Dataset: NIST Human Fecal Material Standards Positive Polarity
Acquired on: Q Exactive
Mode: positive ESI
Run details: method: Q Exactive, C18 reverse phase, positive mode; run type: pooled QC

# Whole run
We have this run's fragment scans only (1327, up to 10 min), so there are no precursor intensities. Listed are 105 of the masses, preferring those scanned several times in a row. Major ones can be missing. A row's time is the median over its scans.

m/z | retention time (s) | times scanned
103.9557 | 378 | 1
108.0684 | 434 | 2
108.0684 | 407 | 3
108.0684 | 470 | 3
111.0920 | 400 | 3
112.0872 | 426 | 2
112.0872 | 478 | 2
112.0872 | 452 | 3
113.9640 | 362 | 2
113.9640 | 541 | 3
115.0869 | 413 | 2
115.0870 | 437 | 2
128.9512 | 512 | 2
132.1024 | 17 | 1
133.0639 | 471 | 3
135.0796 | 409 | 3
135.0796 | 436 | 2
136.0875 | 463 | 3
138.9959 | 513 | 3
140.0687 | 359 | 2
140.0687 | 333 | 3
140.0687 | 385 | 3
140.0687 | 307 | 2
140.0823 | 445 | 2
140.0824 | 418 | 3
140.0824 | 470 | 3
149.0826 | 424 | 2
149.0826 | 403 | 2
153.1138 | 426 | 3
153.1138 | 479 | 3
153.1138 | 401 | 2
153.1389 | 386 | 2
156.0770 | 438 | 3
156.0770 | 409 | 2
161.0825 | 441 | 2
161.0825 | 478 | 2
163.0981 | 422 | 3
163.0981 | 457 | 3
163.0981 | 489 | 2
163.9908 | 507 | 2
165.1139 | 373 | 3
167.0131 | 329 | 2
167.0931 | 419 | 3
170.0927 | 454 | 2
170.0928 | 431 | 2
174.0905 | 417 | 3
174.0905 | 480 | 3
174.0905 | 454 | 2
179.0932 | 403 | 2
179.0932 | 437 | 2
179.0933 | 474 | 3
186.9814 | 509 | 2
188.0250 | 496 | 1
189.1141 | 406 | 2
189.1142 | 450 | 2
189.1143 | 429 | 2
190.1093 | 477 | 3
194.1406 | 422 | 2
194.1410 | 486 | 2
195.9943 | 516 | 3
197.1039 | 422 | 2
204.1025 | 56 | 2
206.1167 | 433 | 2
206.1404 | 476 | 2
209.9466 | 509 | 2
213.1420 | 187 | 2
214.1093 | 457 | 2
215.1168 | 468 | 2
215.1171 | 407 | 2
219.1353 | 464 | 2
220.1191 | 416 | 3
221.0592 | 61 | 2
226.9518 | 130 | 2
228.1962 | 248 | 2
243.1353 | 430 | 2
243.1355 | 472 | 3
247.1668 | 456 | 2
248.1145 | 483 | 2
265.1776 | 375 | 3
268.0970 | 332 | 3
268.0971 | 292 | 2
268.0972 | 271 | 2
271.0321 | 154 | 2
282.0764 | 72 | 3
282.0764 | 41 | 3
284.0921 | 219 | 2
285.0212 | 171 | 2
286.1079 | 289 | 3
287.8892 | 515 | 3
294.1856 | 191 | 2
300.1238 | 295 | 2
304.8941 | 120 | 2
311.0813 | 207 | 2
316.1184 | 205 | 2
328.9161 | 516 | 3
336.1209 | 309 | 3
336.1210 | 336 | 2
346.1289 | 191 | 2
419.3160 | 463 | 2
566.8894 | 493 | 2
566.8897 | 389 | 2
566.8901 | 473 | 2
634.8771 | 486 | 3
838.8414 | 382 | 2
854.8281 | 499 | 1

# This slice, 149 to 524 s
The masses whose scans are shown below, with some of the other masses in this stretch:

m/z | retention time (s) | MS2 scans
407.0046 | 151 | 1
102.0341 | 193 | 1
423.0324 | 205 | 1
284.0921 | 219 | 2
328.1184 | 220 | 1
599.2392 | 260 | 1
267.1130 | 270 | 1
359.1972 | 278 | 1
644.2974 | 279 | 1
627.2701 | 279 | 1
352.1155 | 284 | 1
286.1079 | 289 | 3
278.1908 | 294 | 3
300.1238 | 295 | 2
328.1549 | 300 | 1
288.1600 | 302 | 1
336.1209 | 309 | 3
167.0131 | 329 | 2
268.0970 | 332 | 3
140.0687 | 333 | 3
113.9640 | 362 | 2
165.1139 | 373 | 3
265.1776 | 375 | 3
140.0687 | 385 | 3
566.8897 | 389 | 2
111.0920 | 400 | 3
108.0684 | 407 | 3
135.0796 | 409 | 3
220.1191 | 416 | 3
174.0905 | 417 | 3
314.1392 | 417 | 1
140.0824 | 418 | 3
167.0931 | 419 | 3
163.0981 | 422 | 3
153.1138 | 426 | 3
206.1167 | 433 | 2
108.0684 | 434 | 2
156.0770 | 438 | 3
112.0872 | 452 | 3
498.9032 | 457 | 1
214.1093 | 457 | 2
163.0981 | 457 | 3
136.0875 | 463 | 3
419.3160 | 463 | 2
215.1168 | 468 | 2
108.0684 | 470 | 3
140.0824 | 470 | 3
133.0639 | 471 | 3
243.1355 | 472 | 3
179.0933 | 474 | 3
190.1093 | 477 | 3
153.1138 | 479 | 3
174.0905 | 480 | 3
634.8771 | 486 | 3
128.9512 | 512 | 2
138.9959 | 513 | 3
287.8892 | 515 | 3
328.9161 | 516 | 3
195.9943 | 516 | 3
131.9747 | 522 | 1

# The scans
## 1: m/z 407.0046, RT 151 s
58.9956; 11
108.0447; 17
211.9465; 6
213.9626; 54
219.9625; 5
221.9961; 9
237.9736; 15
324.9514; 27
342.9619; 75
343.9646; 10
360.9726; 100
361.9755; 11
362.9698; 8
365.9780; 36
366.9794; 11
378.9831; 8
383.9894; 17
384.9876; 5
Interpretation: Reads as inorganic or metal-containing ion.

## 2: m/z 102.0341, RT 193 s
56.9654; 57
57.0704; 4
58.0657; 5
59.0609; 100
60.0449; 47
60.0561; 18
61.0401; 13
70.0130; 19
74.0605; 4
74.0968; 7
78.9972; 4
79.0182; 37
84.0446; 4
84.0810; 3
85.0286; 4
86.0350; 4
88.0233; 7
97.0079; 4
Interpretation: Not annotated.

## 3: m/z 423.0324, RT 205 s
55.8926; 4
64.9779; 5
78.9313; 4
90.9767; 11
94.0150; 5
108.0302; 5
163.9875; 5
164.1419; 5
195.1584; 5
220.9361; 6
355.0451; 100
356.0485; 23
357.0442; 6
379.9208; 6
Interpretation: Reads as inorganic or metal-containing ion.

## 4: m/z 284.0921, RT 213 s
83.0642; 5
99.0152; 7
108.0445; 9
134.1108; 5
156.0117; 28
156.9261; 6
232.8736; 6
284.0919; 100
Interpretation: Ion formula probably C16H14NO4+. Another ion of the same compound would help confirm this.

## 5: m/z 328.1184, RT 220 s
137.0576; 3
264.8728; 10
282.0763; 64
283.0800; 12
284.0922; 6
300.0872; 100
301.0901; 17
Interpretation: Precursor loses C2H4 to 300.0872, C2H6O to 282.0763. Ranked ion formulas (unconfirmed): C18H18NO5+ 0.85. Top candidate: [M+H]+ of C18H17NO5. If C18H18NO5+: fragment formulas: 300.0872 C16H14NO5+, 284.0922 C16H14NO4+, 282.0763 C16H12NO4+.

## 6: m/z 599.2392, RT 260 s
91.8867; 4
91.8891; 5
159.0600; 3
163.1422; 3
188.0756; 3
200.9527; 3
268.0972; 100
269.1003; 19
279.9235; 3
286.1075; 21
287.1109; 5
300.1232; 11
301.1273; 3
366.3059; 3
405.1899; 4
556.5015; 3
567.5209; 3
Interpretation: Ion formula probably C34H35N2O8+.
Fragment ions:
  268.0972 C16H14NO3+
  286.1075 C16H16NO4+
  300.1232 C17H18NO4+

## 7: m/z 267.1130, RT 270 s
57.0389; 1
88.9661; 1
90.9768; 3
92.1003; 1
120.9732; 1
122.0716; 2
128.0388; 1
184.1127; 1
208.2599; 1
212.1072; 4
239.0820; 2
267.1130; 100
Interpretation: Ion formula probably C16H15N2O2+.

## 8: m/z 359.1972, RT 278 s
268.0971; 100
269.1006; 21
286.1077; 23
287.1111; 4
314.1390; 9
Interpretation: Ion formula probably C20H27N2O4+. Much of the strong signal is not assigned to this ion.

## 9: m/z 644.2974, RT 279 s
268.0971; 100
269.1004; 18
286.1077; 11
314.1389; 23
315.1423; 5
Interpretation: Tentatively Coumarin 314, CCOC(=O)c1cc2cc3c4c(c2oc1=O)CCCN4CCC3 (C18H19NO4, [2M+NH4]+). Another ion of the same compound would help confirm this.
Fragment ions:
  268.0971 C16H14NO3+
  286.1077 C16H16NO4+
  314.1389 C18H20NO4+

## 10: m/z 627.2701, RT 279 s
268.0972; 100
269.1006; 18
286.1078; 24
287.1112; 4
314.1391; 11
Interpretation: Appears at about the same time as scan 9, and together they fit one molecule, C18H19NO4, as [2M+NH4]+ there and [2M+H]+ here. So this ion is probably C36H39N2O8+.
Fragment ions:
  268.0972 C16H14NO3+
  286.1078 C16H16NO4+
  314.1391 C18H20NO4+

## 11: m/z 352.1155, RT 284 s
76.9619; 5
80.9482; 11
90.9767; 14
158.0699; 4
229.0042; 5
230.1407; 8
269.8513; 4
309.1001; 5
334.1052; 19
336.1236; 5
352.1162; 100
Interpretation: The ion is C18H19NNaO5+. Another ion of the same compound would help confirm this.

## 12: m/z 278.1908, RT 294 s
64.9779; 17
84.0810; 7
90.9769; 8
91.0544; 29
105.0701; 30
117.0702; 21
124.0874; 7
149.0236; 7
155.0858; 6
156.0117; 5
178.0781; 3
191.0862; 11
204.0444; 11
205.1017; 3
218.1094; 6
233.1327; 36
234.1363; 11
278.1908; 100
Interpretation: The ion is C20H24N+. Class: Dibenzocycloheptenes.
Fragment ions:
  84.0810 C5H10N+
  91.0544 C7H7+
  105.0701 C8H9+
  117.0702 C9H9+
  155.0858 C12H11+
  191.0862 C15H11+ (loss of C5H13N)
  205.1017 C16H13+ (loss of C4H11N)
  218.1094 C17H14+•
  233.1327 C18H17+ (loss of C2H7N)
  278.1908 precursor

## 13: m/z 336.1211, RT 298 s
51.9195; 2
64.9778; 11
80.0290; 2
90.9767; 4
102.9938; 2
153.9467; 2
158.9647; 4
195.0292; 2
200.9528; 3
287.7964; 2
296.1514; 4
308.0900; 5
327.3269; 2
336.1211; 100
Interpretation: The ion is C18H19NNaO4+. Another ion of the same compound would help confirm this.

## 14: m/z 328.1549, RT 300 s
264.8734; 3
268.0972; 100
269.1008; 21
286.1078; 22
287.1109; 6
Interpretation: C19H22NO4+; most likely C19H21NO4 as [M+H]+. No structure assigned.
Possible structures for C19H21NO4 [M+H]+ (probability):
  CC(C)OC(=O)c1cc2cc3c4c(c2oc1=O)CCCN4CCC3, p=0.46
  CCCOC(=O)c1cc2cc3c4c(c2oc1=O)CCCN4CCC3 (in silico), p=0.03
  not listed, p=0.51
Fragment ions:
  268.0972 C16H14NO3+ (loss of C3H8O)
  286.1078 C16H16NO4+ (loss of C3H6)

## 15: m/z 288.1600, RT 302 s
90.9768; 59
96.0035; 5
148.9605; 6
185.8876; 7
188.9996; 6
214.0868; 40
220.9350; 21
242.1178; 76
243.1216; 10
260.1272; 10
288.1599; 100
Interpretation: The ion is C17H22NO3+.
Fragment ions:
  214.0868 C13H12NO2+ (loss of C4H10O)
  242.1178 C15H16NO2+ (loss of C2H6O)
  288.1599 precursor

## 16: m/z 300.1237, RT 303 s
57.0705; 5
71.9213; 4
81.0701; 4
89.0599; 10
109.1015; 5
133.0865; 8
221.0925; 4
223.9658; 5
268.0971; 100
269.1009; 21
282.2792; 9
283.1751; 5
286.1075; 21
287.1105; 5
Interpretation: C17H18NO4+; most likely C17H17NO4 as [M+H]+. No structure assigned.
Possible structures for C17H17NO4 [M+H]+ (probability):
  COC(=O)c1cc2cc3c4c(c2oc1=O)CCCN4CCC3 (in silico), p=0.20
  not listed, p=0.80
Fragment ions:
  57.0705 C4H9+
  81.0701 C6H9+
  109.1015 C8H13+
  268.0971 C16H14NO3+ (loss of CH4O)
  286.1075 C16H16NO4+ (loss of CH2)

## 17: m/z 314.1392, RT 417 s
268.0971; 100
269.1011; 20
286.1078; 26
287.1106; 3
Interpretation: The ion is C18H20NO4+. Class: Coumarins and derivatives.
Fragment ions:
  268.0971 C16H14NO3+ (loss of C2H6O)
  286.1078 C16H16NO4+ (loss of C2H4)

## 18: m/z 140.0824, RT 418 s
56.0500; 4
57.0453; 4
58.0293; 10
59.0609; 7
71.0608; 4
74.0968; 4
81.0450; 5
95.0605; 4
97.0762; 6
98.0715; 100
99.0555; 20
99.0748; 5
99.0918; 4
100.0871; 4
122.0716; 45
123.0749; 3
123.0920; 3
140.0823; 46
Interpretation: The ion is C6H10N3O+.
Fragment ions:
  58.0293 C2H4NO+ (loss of C4H6N2)
  59.0609 C2H7N2+ (loss of C4H3NO)
  71.0608 C3H7N2+ (loss of C3H3NO)
  81.0450 C4H5N2+ (loss of C2H5NO)
  95.0605 C5H7N2+ (loss of CH3NO)
  97.0762 C5H9N2+ (loss of HNCO)
  98.0715 C4H8N3+ (loss of C2H2O)
  99.0555 C4H7N2O+ (loss of C2H3N)
  122.0716 C6H8N3+ (loss of H2O)
  140.0823 precursor

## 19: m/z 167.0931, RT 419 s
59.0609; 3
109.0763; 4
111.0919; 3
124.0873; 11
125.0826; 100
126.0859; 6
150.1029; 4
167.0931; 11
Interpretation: The ion is C7H11N4O+. Class: Organonitrogen compounds.
Fragment ions:
  109.0763 C6H9N2+ (loss of CH2N2O)
  124.0873 C6H10N3+ (loss of HNCO)
  125.0826 C5H9N4+ (loss of C2H2O)
  167.0931 precursor

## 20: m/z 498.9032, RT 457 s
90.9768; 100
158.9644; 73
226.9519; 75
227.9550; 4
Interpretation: Reads as salt cluster ion.

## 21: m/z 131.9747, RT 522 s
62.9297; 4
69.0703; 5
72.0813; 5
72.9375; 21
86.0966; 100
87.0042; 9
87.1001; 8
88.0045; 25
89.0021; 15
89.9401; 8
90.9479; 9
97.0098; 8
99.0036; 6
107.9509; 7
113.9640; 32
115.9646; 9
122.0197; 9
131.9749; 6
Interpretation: Probably not a sample metabolite as such: iron adduct ion, FeC2H6NO2+.

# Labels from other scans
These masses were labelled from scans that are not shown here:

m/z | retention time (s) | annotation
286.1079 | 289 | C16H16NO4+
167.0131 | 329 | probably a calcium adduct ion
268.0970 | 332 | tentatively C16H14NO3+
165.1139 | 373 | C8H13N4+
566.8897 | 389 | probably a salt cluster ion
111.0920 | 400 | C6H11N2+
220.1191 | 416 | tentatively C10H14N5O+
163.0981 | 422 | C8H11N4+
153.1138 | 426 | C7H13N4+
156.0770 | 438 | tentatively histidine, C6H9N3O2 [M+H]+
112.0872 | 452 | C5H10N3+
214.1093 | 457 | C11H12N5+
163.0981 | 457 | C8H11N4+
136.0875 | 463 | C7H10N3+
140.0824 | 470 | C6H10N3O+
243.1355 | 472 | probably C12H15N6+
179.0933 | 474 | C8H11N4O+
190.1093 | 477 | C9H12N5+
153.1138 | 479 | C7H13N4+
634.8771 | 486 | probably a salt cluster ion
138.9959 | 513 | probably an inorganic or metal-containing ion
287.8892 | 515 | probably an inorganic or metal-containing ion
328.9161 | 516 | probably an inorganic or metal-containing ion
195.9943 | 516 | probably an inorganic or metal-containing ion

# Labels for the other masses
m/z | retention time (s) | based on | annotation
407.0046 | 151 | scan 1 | probably an inorganic or metal-containing ion
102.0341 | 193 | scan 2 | unassigned
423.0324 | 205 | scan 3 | probably an inorganic or metal-containing ion
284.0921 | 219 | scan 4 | tentatively C16H14NO4+
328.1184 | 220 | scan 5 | unassigned
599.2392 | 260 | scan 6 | tentatively C34H35N2O8+
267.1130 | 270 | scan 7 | tentatively C16H15N2O2+
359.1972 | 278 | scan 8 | tentatively C20H27N2O4+ (the spectrum may be mixed)
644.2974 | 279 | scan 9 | tentatively Coumarin 314, C18H19NO4 [2M+NH4]+, usually a lab contaminant
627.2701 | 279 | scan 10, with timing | probably [2M+H]+ of the molecule that gives 644.2974 (tentatively Coumarin 314), usually a lab contaminant
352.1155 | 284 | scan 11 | probably C18H19NNaO5+
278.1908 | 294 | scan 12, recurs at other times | C20H24N+ (perhaps background, or a peak's tail)
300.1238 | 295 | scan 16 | probably C17H17NO4 [M+H]+
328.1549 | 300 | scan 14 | probably C19H21NO4 [M+H]+
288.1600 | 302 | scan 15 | C17H22NO3+
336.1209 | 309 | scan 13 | probably C18H19NNaO4+
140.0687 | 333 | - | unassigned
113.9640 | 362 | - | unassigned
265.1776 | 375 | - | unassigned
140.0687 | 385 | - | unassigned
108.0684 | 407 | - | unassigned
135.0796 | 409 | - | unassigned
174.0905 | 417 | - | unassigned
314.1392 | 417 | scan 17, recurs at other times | C18H20NO4+ (perhaps background, or a peak's tail)
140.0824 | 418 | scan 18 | C6H10N3O+
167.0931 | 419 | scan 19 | C7H11N4O+
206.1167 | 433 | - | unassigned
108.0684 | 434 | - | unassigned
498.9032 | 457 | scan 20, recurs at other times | probably a salt cluster ion (perhaps background, or a peak's tail)
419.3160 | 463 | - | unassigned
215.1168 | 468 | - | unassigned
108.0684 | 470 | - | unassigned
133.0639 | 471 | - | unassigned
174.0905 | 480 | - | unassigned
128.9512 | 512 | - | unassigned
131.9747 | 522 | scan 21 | probably an iron adduct ion

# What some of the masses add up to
- At 279 s, 2 masses probably come from one molecule, tentatively Coumarin 314 (C18H19NO4), usually a lab contaminant: 644.2974 [2M+NH4]+ and 627.2701 [2M+H]+.